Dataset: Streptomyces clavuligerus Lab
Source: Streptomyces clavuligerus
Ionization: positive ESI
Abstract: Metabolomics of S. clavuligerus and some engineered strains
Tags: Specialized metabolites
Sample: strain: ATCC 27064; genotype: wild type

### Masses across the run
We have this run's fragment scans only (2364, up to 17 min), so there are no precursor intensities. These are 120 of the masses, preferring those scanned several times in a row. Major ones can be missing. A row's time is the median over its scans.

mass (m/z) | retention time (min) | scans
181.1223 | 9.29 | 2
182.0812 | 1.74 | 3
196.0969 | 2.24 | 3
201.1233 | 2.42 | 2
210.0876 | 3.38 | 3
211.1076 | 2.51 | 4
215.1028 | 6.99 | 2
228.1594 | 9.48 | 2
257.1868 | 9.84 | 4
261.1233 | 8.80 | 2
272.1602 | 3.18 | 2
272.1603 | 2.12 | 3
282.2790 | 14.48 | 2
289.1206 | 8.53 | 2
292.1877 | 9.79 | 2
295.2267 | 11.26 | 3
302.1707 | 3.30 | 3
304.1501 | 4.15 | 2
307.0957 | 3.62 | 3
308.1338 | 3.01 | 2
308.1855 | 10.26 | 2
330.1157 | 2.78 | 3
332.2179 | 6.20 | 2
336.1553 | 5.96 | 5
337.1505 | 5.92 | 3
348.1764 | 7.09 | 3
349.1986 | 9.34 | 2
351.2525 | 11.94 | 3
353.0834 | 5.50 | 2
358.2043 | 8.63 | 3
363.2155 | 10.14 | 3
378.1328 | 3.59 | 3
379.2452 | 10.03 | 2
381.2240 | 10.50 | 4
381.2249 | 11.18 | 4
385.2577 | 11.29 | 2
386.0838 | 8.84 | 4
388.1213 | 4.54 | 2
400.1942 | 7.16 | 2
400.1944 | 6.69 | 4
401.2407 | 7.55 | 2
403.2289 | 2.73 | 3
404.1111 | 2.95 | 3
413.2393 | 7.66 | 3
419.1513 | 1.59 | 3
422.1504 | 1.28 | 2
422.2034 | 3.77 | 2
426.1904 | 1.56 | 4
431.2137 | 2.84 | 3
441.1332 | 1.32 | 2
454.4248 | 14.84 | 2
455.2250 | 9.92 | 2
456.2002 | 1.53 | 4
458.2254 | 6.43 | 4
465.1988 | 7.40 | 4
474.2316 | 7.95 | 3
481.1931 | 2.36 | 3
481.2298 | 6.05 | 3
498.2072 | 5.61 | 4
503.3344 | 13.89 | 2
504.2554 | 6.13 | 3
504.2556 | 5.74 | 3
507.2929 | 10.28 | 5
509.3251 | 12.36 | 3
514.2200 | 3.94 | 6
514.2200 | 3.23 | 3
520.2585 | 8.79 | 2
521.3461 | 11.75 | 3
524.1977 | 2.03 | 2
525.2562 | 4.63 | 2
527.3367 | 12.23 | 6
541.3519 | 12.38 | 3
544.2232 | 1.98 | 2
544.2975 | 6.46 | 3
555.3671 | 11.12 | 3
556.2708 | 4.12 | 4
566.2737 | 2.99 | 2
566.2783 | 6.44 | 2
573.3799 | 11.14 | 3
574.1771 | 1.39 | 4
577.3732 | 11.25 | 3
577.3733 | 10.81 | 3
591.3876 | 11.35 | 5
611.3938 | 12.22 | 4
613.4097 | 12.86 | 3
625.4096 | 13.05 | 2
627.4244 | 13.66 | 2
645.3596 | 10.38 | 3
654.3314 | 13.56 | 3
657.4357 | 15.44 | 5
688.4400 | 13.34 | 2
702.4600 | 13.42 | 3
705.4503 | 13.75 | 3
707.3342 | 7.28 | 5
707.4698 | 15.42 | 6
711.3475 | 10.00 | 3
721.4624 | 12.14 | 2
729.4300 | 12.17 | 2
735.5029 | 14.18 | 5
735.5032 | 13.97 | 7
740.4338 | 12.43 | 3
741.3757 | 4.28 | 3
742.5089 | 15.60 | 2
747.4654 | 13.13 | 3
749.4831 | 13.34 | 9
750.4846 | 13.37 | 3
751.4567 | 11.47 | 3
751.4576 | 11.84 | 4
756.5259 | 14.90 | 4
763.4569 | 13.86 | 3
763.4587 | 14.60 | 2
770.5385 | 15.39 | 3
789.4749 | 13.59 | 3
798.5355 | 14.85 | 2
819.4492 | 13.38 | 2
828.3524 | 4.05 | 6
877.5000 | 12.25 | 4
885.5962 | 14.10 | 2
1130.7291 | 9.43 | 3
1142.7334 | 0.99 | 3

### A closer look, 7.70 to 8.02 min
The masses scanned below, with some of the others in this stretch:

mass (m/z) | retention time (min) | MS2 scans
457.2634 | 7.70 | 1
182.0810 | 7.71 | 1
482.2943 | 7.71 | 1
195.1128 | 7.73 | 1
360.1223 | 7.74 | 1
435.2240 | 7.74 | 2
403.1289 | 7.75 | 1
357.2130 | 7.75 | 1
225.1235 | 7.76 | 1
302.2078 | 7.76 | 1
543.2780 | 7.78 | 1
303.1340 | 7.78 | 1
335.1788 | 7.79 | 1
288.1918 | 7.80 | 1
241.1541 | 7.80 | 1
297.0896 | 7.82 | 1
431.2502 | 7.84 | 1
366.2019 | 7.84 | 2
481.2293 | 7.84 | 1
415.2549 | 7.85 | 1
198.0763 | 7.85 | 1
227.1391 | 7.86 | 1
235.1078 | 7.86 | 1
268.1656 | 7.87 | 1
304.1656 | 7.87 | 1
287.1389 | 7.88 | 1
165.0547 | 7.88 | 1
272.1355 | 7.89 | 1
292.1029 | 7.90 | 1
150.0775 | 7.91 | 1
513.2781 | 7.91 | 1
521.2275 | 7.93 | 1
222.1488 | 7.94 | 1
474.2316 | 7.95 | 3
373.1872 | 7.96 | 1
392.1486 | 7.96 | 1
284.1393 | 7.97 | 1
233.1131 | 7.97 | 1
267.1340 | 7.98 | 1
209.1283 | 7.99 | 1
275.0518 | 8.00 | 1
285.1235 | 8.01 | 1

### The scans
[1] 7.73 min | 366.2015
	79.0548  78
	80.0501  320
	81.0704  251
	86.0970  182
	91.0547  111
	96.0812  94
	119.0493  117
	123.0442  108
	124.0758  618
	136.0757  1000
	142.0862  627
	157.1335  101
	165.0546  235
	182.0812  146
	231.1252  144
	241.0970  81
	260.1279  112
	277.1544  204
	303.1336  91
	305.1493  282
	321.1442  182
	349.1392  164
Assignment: Ion C18H28N3O5+, likely [M+H]+ of C18H27N3O5; structure open. Estimated probability 0.76.
Chance of each structure for C18H27N3O5 [M+H]+: Ala-Leu-Tyr, CC(C)CC(NC(=O)C(C)N)C(=O)NC(Cc1ccc(O)cc1)C(=O)O 0.08; Leu-Ala-Tyr, CC(C)CC(N)C(=O)NC(C)C(=O)NC(Cc1ccc(O)cc1)C(=O)O 0.05; Ile-Ala-Tyr, CCC(C)C(N)C(=O)NC(C)C(=O)NC(Cc1ccc(O)cc1)C(=O)O 0.05; something else 0.82
Peaks: 79.0548 = C6H7+; 80.0501 = C5H6N+; 81.0704 = C6H9+; 86.0970 = C5H12N+; 91.0547 = C7H7+; 96.0812 = C6H10N+; 119.0493 = C8H7O+; 123.0442 = C7H7O2+; 124.0758 = C7H10NO+; 136.0757 = C8H10NO+; 142.0862 = C7H12NO2+; 157.1335 = C8H17N2O+; 165.0546 = C9H9O3+; 182.0812 = C9H12NO3+ (C9H16N2O2 lost); 231.1252 = C14H17NO2+•; 260.1279 = C15H18NO3+ (C3H10N2O2 lost); 277.1544 = C15H21N2O3+ (C3H7NO2 lost); 303.1336 = C16H19N2O4+; 305.1493 = C16H21N2O4+ (C2H7NO lost); 321.1442 = C16H21N2O5+ (C2H7N lost)

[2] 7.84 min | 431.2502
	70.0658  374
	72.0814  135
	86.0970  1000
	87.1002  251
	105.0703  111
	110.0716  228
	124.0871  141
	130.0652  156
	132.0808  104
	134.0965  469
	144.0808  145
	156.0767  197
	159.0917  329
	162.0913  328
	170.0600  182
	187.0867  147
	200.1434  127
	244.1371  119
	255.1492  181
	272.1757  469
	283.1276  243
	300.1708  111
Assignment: [M+H]+ of C19H34N4O7; a weak lead is CCC(C)C(N)C(=O)NC(C)C(=O)NC(C(=O)NC(CCC(=O)O)C(=O)O)C(C)C or something close to it. This scan alone may not settle the call. Estimated probability 0.51.
Peaks: 70.0658 = C4H8N+; 72.0814 = C4H10N+; 86.0970 = C5H12N+; 105.0703 = C8H9+; 110.0716 = C5H8N3+; 124.0871 = C6H10N3+; 130.0652 = C9H8N+; 132.0808 = C9H10N+; 134.0965 = C9H12N+; 144.0808 = C10H10N+; 156.0767 = C6H10N3O2+; 159.0917 = C10H11N2+; 162.0913 = C10H12NO+; 170.0600 = C11H8NO+; 187.0867 = C11H11N2O+; 200.1434 = C14H18N+; 255.1492 = C16H19N2O+; 272.1757 = C16H22N3O+; 300.1708 = C17H22N3O2+

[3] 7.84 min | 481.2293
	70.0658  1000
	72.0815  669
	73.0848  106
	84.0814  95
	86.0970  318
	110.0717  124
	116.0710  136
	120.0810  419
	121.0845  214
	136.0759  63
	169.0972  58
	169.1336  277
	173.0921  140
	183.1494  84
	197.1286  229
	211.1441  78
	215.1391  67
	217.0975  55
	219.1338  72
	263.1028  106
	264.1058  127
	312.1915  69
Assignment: Ion C22H33N4O8+, likely [M+H]+ of C22H32N4O8; structure open. This scan alone may not settle the call. Estimated probability 0.73.
Chance of each structure for C22H32N4O8 [M+H]+: CC(C)CC(N)C(=O)NCC(=O)NC(CCC(=O)O)C(=O)NC(Cc1ccc(O)cc1)C(=O)O (in silico) 0.09; CCC(C)C(N)C(=O)NCC(=O)NC(CCC(=O)O)C(=O)NC(Cc1ccc(O)cc1)C(=O)O (in silico) 0.03; something else 0.88
Peaks: 70.0658 = C4H8N+; 72.0815 = C4H10N+; 84.0814 = C5H10N+; 86.0970 = C5H12N+; 110.0717 = C5H8N3+; 116.0710 = C5H10NO2+; 120.0810 = C8H10N+; 136.0759 = C8H10NO+; 169.0972 = C8H13N2O2+; 169.1336 = C9H17N2O+; 173.0921 = C7H13N2O3+; 183.1494 = C10H19N2O+; 197.1286 = C10H17N2O2+; 211.1441 = C11H19N2O2+; 215.1391 = C10H19N2O3+; 217.0975 = C12H13N2O2+; 219.1338 = C9H19N2O4+; 263.1028 = C13H15N2O4+; 312.1915 = C15H26N3O4+ (C7H7NO4 lost)

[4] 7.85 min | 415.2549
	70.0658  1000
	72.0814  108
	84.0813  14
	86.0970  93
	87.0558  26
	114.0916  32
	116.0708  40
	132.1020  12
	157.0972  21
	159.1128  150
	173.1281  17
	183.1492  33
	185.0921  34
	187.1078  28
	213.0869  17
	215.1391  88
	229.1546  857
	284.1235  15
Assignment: [M+H]+ of C19H34N4O6; a weak lead is CCC(C)C(NC(=O)C1CCCN1C(=O)C(NC(=O)C(N)CO)C(C)C)C(=O)O or something close to it. Estimated probability 0.52.
Chance of each structure for C19H34N4O6 [M+H]+: CCC(C)C(NC(=O)C1CCCN1C(=O)C(NC(=O)C(N)CO)C(C)C)C(=O)O 0.18; CCC(C)C(NC(=O)C1CCCN1C(=O)C(CO)NC(=O)C(N)C(C)C)C(=O)O (in silico) 0.04; something else 0.78
Peaks: 70.0658 = C4H8N+; 72.0814 = C4H10N+; 86.0970 = C5H12N+; 159.1128 = C7H15N2O2+; 215.1391 = C10H19N2O3+; 229.1546 = C11H21N2O3+ (C8H14N2O3 lost)

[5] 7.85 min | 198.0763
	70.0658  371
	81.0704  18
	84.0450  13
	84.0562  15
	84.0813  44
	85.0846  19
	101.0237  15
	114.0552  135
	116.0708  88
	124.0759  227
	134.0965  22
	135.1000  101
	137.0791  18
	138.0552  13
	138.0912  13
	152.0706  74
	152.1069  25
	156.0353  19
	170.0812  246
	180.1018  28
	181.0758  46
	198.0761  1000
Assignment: Likely Succinyl-L-proline, O=C(O)CCC(=O)N1CCCC1C(=O)O (C9H13NO5, [M+H-H2O]+). Estimated probability 0.84. Class: Carboxylic acids and derivatives.
Chance of each structure for C9H13NO5 [M+H-H2O]+: Succinyl-L-proline, O=C(O)CCC(=O)N1CCCC1C(=O)O 0.84; something else 0.16
Peaks: 70.0658 = C4H8N+ pyrrolinium (proline/pyrrolidine immonium); 81.0704 = C6H9+ (C3H3NO4 lost); 84.0813 = C5H10N+ (C4H2O4 lost); 101.0237 = C4H5O3+ (piece *C(=O)CCC(=O)O); 114.0552 = C5H8NO2+ (piece *N1CCCC1C(=O)O); 116.0708 = C5H10NO2+ (piece *N1CCCC1C(=O)O); 124.0759 = C7H10NO+ (C2H2O3 lost); 152.0706 = C8H10NO2+ (CH2O2 lost); 170.0812 = C8H12NO3+ (CO lost); 198.0761 = C9H12NO4+ precursor

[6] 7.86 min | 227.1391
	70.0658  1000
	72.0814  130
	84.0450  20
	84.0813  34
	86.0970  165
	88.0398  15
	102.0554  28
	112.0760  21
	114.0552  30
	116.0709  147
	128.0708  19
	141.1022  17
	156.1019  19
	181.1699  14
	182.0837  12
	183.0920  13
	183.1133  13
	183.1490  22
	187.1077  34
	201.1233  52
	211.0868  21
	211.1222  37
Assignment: Ion C11H19N2O3+, likely [M+H]+ of C11H18N2O3; structure open. Estimated probability 0.82. Class: Carboxylic acids and derivatives.
Peaks: 70.0658 = C4H8N+ (C7H11NO3 lost); 72.0814 = C4H10N+ (C7H9NO3 lost); 86.0970 = C5H12N+ (C6H7NO3 lost); 116.0709 = C5H10NO2+ (C6H9NO lost); 201.1233 = C9H17N2O3+ (C2H2 lost)

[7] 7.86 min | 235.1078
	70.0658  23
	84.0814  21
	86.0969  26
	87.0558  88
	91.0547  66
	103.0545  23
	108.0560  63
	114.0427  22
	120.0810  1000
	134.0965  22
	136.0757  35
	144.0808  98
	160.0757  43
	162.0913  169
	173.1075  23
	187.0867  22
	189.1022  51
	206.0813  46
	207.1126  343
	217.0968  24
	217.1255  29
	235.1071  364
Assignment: [M+H]+ of C12H14N2O3; a weak lead is CYCLO(-PHE-SER), O=C1NC(Cc2ccccc2)C(=O)NC1CO or something close to it. Estimated probability 0.60. Class: Carboxylic acids and derivatives.
Peaks: 87.0558 = C3H7N2O+ (C9H8O2 lost); 91.0547 = C7H7+ (C5H8N2O3 lost); 120.0810 = C8H10N+ (C4H5NO3 lost); 144.0808 = C10H10N+ (C2H5NO3 lost); 160.0757 = C10H10NO+ (C2H5NO2 lost); 162.0913 = C10H12NO+ (C2H3NO2 lost); 189.1022 = C11H13N2O+ (CH2O2 lost); 206.0813 = C11H12NO3+ (CH3N lost); 207.1126 = C11H15N2O2+ (CO lost); 235.1071 = C12H15N2O3+ precursor

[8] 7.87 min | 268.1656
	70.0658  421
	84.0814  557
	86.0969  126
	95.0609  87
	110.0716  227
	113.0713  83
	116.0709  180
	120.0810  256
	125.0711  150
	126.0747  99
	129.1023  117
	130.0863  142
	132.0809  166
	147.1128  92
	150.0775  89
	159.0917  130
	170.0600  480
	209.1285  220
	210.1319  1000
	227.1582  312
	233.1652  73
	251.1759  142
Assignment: The ion is C13H22N3O3+. Another ion of the same compound would help confirm this. Estimated probability 0.98.
Peaks: 70.0658 = C4H8N+ (C9H14N2O3 lost); 84.0814 = C5H10N+ (C8H12N2O3 lost); 86.0969 = C5H12N+ (C8H10N2O3 lost); 95.0609 = C5H7N2+ (C8H15NO3 lost); 110.0716 = C5H8N3+ (C8H14O3 lost); 113.0713 = C5H9N2O+ (C8H13NO2 lost); 116.0709 = C5H10NO2+ (C8H12N2O lost); 120.0810 = C8H10N+ (C5H12N2O3 lost); 125.0711 = C6H9N2O+ (C7H13NO2 lost); 129.1023 = C6H13N2O+ (C7H9NO2 lost); 130.0863 = C6H12NO2+ (C7H10N2O lost); 132.0809 = C9H10N+ (C4H12N2O3 lost); 147.1128 = C6H15N2O2+ (C7H7NO lost); 159.0917 = C10H11N2+; 209.1285 = C11H17N2O2+ (C2H5NO lost)

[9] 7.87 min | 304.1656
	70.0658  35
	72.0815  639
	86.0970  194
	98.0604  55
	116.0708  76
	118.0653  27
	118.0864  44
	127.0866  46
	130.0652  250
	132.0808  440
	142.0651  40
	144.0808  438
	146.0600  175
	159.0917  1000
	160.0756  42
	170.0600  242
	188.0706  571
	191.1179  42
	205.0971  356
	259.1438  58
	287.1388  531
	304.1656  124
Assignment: Likely Val-trp, CC(C)C(N)C(=O)NC(Cc1c[nH]c2ccccc12)C(=O)O or a close isomer (C16H21N3O3, [M+H]+). Estimated probability 0.74. Class: Carboxylic acids and derivatives.
Peaks: 72.0815 = C4H10N+; 86.0970 = C5H12N+; 98.0604 = C5H8NO+; 116.0708 = C5H10NO2+ (C11H12N2O lost); 118.0864 = C5H12NO2+ (C11H10N2O lost); 127.0866 = C6H11N2O+ (C10H11NO2 lost); 130.0652 = C9H8N+ (C7H14N2O3 lost); 132.0808 = C9H10N+ (C7H12N2O3 lost); 142.0651 = C10H8N+ (C6H14N2O3 lost); 144.0808 = C10H10N+ (C6H12N2O3 lost); 146.0600 = C9H8NO+ (C7H14N2O2 lost); 159.0917 = C10H11N2+ (C6H11NO3 lost); 160.0756 = C10H10NO+ (C6H12N2O2 lost); 170.0600 = C11H8NO+ (C5H14N2O2 lost); 188.0706 = C11H10NO2+ (C5H12N2O lost); 191.1179 = C11H15N2O+ (C5H7NO2 lost); 205.0971 = C11H13N2O2+ (C5H9NO lost); 259.1438 = C15H19N2O2+ (CH3NO lost); 287.1388 = C16H19N2O3+ (NH3 lost); 304.1656 = C16H22N3O3+ precursor

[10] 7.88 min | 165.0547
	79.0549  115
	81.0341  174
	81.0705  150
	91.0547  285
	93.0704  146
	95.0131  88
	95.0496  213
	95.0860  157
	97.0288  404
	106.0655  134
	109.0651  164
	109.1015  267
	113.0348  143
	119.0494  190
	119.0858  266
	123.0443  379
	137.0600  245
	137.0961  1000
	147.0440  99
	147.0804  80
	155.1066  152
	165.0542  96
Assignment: The ion is C9H9O3+. Estimated probability 0.91.
Peaks: 79.0549 = C6H7+ (C3H2O3 lost); 81.0341 = C5H5O+ (C4H4O2 lost); 81.0705 = C6H9+ (C3O3 lost); 91.0547 = C7H7+ (C2H2O3 lost); 93.0704 = C7H9+ (C2O3 lost); 95.0131 = C5H3O2+ (C4H6O lost); 95.0496 = C6H7O+ (C3H2O2 lost); 97.0288 = C5H5O2+ (C4H4O lost); 109.0651 = C7H9O+ (C2O2 lost); 119.0494 = C8H7O+ (CH2O2 lost); 123.0443 = C7H7O2+ (C2H2O lost); 137.0600 = C8H9O2+ (CO lost); 147.0440 = C9H7O2+ (H2O lost); 165.0542 = C9H9O3+ precursor

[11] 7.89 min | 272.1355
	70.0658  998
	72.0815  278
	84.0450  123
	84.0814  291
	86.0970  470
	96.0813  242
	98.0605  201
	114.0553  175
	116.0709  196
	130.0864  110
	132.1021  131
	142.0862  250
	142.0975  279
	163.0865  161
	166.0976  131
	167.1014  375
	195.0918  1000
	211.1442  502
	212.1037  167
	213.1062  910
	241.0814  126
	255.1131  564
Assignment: Tentative composition C10H18N5O4+. Estimated probability 0.68.
Peaks: 70.0658 = C4H8N+; 72.0815 = C4H10N+; 84.0450 = C4H6NO+ (C6H12N4O3 lost); 84.0814 = C5H10N+ (C5H8N4O4 lost); 86.0970 = C5H12N+ (C5H6N4O4 lost); 96.0813 = C6H10N+ (C4H8N4O4 lost); 98.0605 = C5H8NO+ (C5H10N4O3 lost); 114.0553 = C5H8NO2+ (C5H10N4O2 lost); 116.0709 = C5H10NO2+ (C5H8N4O2 lost); 130.0864 = C6H12NO2+ (C4H6N4O2 lost); 132.1021 = C6H14NO2+ (C4H4N4O2 lost); 142.0862 = C7H12NO2+ (C3H6N4O2 lost); 142.0975 = C6H12N3O+ (C4H6N2O3 lost); 163.0865 = C9H11N2O+ (CH7N3O3 lost); 166.0976 = C8H12N3O+ (C2H6N2O3 lost); 212.1037 = C9H14N3O3+ (CH4N2O lost)

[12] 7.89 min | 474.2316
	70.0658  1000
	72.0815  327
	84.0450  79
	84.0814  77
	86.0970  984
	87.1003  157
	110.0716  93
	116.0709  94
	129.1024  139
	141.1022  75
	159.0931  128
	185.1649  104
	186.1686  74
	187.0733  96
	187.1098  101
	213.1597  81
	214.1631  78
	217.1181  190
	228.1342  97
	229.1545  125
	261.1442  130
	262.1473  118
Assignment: Fragments with one fitting formula: 141.1022 C7H13N2O+, 129.1024 C6H13N2O+, 116.0709 C5H10NO2+, 110.0716 C5H8N3+, 86.0970 C5H12N+.

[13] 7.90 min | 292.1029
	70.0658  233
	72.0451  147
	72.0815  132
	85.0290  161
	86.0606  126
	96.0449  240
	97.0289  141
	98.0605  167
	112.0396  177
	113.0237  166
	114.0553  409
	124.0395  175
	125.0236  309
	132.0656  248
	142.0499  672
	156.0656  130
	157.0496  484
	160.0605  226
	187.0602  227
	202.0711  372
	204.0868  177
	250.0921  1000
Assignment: Ion C11H18NO8+, likely [M+H]+ of C11H17NO8; structure open. Estimated probability 0.77.
Peaks: 70.0658 = C4H8N+; 72.0451 = C3H6NO+; 72.0815 = C4H10N+; 85.0290 = C4H5O2+; 86.0606 = C4H8NO+; 96.0449 = C5H6NO+ (C6H12O7 lost); 97.0289 = C5H5O2+ (C6H13NO6 lost); 98.0605 = C5H8NO+ (C6H10O7 lost); 112.0396 = C5H6NO2+ (C6H12O6 lost); 113.0237 = C5H5O3+ (C6H13NO5 lost); 114.0553 = C5H8NO2+ (C6H10O6 lost); 124.0395 = C6H6NO2+ (C5H12O6 lost); 125.0236 = C6H5O3+ (C5H13NO5 lost); 132.0656 = C5H10NO3+ (C6H8O5 lost); 142.0499 = C6H8NO3+ (C5H10O5 lost); 156.0656 = C7H10NO3+ (C4H8O5 lost); 157.0496 = C7H9O4+ (C4H9NO4 lost); 160.0605 = C6H10NO4+ (C5H8O4 lost); 187.0602 = C8H11O5+ (C3H7NO3 lost); 202.0711 = C8H12NO5+ (C3H6O3 lost); 204.0868 = C8H14NO5+ (C3H4O3 lost); 250.0921 = C9H16NO7+ (C2H2O lost)

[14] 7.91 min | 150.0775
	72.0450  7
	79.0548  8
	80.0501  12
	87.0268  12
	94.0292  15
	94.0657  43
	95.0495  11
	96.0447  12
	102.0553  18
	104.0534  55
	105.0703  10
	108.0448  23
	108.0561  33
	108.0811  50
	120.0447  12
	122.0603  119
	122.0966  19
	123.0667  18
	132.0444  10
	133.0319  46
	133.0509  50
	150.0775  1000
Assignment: Ion C6H8N5+, likely [M+H]+ of C6H7N5; structure open.

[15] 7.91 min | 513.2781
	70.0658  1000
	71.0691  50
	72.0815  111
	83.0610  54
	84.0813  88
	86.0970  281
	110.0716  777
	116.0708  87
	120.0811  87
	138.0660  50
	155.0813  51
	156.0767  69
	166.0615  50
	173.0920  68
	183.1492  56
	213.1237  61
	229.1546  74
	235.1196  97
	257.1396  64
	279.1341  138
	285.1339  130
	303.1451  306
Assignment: Fragments with one fitting formula: 173.0920 C7H13N2O3+, 156.0767 C6H10N3O2+, 155.0813 C7H11N2O2+, 138.0660 C6H8N3O+, 120.0811 C8H10N+, 116.0708 C5H10NO2+, 110.0716 C5H8N3+, 86.0970 C5H12N+, 84.0813 C5H10N+.

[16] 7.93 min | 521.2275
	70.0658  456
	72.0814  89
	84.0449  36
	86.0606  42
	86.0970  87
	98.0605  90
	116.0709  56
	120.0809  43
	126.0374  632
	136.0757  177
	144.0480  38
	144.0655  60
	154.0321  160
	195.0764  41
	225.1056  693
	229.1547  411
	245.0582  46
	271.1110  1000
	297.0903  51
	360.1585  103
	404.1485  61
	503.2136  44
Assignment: Fragments with one fitting formula: 144.0655 C6H10NO3+, 136.0757 C8H10NO+, 116.0709 C5H10NO2+, 98.0605 C5H8NO+, 86.0970 C5H12N+. Formula candidates: C21H37N4O9S+, score 0.22.

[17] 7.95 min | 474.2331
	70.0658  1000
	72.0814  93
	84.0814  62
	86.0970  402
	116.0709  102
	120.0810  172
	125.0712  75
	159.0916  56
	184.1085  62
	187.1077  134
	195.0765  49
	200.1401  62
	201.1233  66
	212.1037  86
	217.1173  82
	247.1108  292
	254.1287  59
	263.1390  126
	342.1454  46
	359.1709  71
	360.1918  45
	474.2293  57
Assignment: Fragments with one fitting formula: 159.0916 C10H11N2+, 125.0712 C6H9N2O+, 120.0810 C8H10N+, 116.0709 C5H10NO2+, 86.0970 C5H12N+.

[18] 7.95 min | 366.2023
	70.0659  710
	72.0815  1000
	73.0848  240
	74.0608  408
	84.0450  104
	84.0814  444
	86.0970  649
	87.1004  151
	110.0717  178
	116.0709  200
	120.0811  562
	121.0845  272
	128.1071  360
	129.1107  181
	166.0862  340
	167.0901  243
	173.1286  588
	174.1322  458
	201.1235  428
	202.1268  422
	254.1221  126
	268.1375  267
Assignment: [M+H]+ of C18H27N3O5; a weak lead is Thr-Val-Phe, CC(C)C(NC(=O)C(N)C(C)O)C(=O)NC(Cc1ccccc1)C(=O)O or something close to it. Estimated probability 0.52.
Peaks: 70.0659 = C4H8N+; 72.0815 = C4H10N+; 74.0608 = C3H8NO+; 84.0450 = C4H6NO+; 84.0814 = C5H10N+; 86.0970 = C5H12N+; 110.0717 = C5H8N3+; 116.0709 = C5H10NO2+; 120.0811 = C8H10N+; 128.1071 = C7H14NO+; 166.0862 = C9H12NO2+; 173.1286 = C8H17N2O2+ (C10H11NO3 lost); 201.1235 = C9H17N2O3+ (C9H11NO2 lost)

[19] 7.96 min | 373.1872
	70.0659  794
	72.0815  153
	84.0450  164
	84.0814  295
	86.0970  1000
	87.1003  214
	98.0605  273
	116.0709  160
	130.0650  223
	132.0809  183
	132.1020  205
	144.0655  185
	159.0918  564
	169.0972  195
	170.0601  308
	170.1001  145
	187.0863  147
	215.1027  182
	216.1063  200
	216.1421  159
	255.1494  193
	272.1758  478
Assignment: Fragments with one fitting formula: 169.0972 C8H13N2O2+, 159.0918 C10H11N2+, 144.0655 C6H10NO3+, 132.1020 C6H14NO2+, 132.0809 C9H10N+, 130.0650 C9H8N+, 116.0709 C5H10NO2+, 98.0605 C5H8NO+.

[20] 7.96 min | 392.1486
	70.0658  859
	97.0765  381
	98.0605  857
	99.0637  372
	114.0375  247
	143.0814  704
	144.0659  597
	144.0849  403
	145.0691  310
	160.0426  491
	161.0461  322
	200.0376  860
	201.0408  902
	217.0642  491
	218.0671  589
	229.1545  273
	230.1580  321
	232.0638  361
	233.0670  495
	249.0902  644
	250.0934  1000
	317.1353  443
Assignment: Fragments with one fitting formula: 144.0659 C6H10NO3+, 143.0814 C6H11N2O2+, 98.0605 C5H8NO+, 97.0765 C5H9N2+.

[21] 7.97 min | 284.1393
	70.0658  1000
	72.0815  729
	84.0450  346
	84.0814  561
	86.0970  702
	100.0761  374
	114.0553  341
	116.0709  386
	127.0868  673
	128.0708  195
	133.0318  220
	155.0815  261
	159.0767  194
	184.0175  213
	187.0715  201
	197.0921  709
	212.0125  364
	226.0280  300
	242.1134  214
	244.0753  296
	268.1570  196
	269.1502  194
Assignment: Ion C16H18N3O2+, likely [M+H]+ of C16H17N3O2; structure open. Estimated probability 0.86.
Peaks: 70.0658 = C4H8N+; 72.0815 = C4H10N+; 84.0450 = C4H6NO+; 84.0814 = C5H10N+; 86.0970 = C5H12N+ (C11H6N2O2 lost); 100.0761 = C5H10NO+ (C11H8N2O lost); 114.0553 = C5H8NO2+ (C11H10N2 lost); 116.0709 = C5H10NO2+ (C11H8N2 lost); 127.0868 = C6H11N2O+ (C10H7NO lost); 128.0708 = C6H10NO2+ (C10H8N2 lost); 155.0815 = C7H11N2O2+ (C9H7N lost)

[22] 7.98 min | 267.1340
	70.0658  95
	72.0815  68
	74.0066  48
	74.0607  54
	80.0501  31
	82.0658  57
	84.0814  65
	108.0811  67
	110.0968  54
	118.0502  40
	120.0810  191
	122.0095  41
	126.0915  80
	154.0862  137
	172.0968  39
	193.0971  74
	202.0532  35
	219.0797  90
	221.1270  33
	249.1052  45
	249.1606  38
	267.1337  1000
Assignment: Tentative composition C13H19N2O4+. Estimated probability 0.61.
Chance of each structure for C13H18N2O4 [M+H]+: H-Thr-Phe-OH, CC(O)C(N)C(=O)NC(Cc1ccccc1)C(=O)O 0.19; something else 0.81
Peaks: 70.0658 = C4H8N+ (C9H11NO4 lost); 72.0815 = C4H10N+ (C9H9NO4 lost); 74.0607 = C3H8NO+ (C10H11NO3 lost); 80.0501 = C5H6N+ (C8H13NO4 lost); 82.0658 = C5H8N+ (C8H11NO4 lost); 84.0814 = C5H10N+ (C8H9NO4 lost); 108.0811 = C7H10N+ (C6H9NO4 lost); 110.0968 = C7H12N+ (C6H7NO4 lost); 118.0502 = C4H8NO3+ (C9H11NO lost); 120.0810 = C8H10N+ (C5H9NO4 lost); 126.0915 = C7H12NO+ (C6H7NO3 lost); 154.0862 = C8H12NO2+ (C5H7NO2 lost); 172.0968 = C8H14NO3+ (C5H5NO lost); 193.0971 = C10H13N2O2+ (C3H6O2 lost); 267.1337 = C13H19N2O4+ precursor

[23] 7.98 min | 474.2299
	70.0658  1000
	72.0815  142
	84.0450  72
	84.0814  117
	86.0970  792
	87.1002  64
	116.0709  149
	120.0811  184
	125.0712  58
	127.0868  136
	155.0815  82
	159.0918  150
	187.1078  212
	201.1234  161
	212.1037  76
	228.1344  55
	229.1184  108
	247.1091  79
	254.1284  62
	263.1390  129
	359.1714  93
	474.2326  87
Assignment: Fragments with one fitting formula: 159.0918 C10H11N2+, 155.0815 C7H11N2O2+, 127.0868 C6H11N2O+, 125.0712 C6H9N2O+, 120.0811 C8H10N+, 116.0709 C5H10NO2+, 86.0970 C5H12N+, 84.0814 C5H10N+, 84.0450 C4H6NO+.

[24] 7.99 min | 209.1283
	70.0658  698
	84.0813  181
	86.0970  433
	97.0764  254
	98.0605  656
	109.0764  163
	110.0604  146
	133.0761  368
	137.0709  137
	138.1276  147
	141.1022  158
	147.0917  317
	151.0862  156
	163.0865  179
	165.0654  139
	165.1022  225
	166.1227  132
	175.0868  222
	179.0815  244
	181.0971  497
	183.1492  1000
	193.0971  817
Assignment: Tentative composition C11H17N2O2+. Another ion of the same compound would help confirm this. Estimated probability 0.73.
Peaks: 70.0658 = C4H8N+ (C7H9NO2 lost); 84.0813 = C5H10N+ (C6H7NO2 lost); 86.0970 = C5H12N+ (C6H5NO2 lost); 97.0764 = C5H9N2+ (C6H8O2 lost); 98.0605 = C5H8NO+ (C6H9NO lost); 109.0764 = C6H9N2+ (C5H8O2 lost); 110.0604 = C6H8NO+ (C5H9NO lost); 133.0761 = C8H9N2+ (C3H8O2 lost); 137.0709 = C7H9N2O+ (C4H8O lost); 138.1276 = C9H16N+ (C2HNO2 lost); 141.1022 = C7H13N2O+ (C4H4O lost); 147.0917 = C9H11N2+ (C2H6O2 lost); 151.0862 = C8H11N2O+ (C3H6O lost); 163.0865 = C9H11N2O+ (C2H6O lost); 165.0654 = C8H9N2O2+ (C3H8 lost); 165.1022 = C9H13N2O+ (C2H4O lost); 166.1227 = C10H16NO+ (HNCO lost); 175.0868 = C10H11N2O+; 179.0815 = C9H11N2O2+ (C2H6 lost); 181.0971 = C9H13N2O2+ (C2H4 lost); 193.0971 = C10H13N2O2+ (CH4 lost)

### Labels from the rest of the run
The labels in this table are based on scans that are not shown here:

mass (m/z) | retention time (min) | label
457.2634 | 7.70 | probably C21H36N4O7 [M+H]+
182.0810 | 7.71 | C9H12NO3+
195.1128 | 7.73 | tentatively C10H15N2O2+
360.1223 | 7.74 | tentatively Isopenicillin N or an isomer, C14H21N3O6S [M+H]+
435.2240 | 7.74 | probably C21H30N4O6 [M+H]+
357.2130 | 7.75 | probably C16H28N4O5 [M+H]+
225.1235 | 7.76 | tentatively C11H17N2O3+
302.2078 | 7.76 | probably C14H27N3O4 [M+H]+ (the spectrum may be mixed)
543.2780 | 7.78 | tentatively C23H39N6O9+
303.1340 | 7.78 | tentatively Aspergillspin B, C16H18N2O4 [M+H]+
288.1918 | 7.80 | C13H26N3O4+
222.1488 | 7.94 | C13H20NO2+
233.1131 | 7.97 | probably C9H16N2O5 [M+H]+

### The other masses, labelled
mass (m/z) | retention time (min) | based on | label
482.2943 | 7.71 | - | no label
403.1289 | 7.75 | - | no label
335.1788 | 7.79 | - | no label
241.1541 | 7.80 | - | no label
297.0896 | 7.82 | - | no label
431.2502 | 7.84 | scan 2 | tentatively CCC(C)C(N)C(=O)NC(C)C(=O)NC(C(=O)NC(CCC(=O)O)C(=O)O)C(C)C or an isomer, C19H34N4O7 [M+H]+
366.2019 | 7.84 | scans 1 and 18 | tentatively Thr-Val-Phe or an isomer, C18H27N3O5 [M+H]+
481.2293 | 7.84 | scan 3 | probably C22H32N4O8 [M+H]+
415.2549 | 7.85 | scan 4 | tentatively CCC(C)C(NC(=O)C1CCCN1C(=O)C(NC(=O)C(N)CO)C(C)C)C(=O)O or an isomer, C19H34N4O6 [M+H]+
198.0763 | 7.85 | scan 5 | likely Succinyl-L-proline, C9H13NO5 [M+H-H2O]+
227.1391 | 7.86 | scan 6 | probably C11H18N2O3 [M+H]+
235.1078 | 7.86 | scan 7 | tentatively CYCLO(-PHE-SER) or an isomer, C12H14N2O3 [M+H]+
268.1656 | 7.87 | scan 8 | probably C13H22N3O3+
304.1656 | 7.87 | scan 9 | likely Val-trp or an isomer, C16H21N3O3 [M+H]+
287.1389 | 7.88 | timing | probably [M+H-NH3]+ of the molecule that gives 304.1656 (likely Val-trp or an isomer)
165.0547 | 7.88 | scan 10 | C9H9O3+
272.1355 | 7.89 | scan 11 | tentatively C10H18N5O4+
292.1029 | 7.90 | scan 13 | probably C11H17NO8 [M+H]+
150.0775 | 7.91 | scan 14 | probably C6H7N5 [M+H]+
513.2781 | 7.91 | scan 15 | no label
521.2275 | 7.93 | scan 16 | no label
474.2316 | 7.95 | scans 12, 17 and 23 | no label
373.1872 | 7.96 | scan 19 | no label
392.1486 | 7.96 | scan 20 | no label
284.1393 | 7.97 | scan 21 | probably C16H17N3O2 [M+H]+
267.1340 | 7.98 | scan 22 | tentatively C13H19N2O4+
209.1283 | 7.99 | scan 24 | tentatively C11H17N2O2+
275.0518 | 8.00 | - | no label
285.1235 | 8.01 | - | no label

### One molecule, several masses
- At 7.87 min, 2 masses probably come from one molecule, likely Val-trp or an isomer (C16H21N3O3): 304.1656 [M+H]+ and 287.1389 [M+H-NH3]+.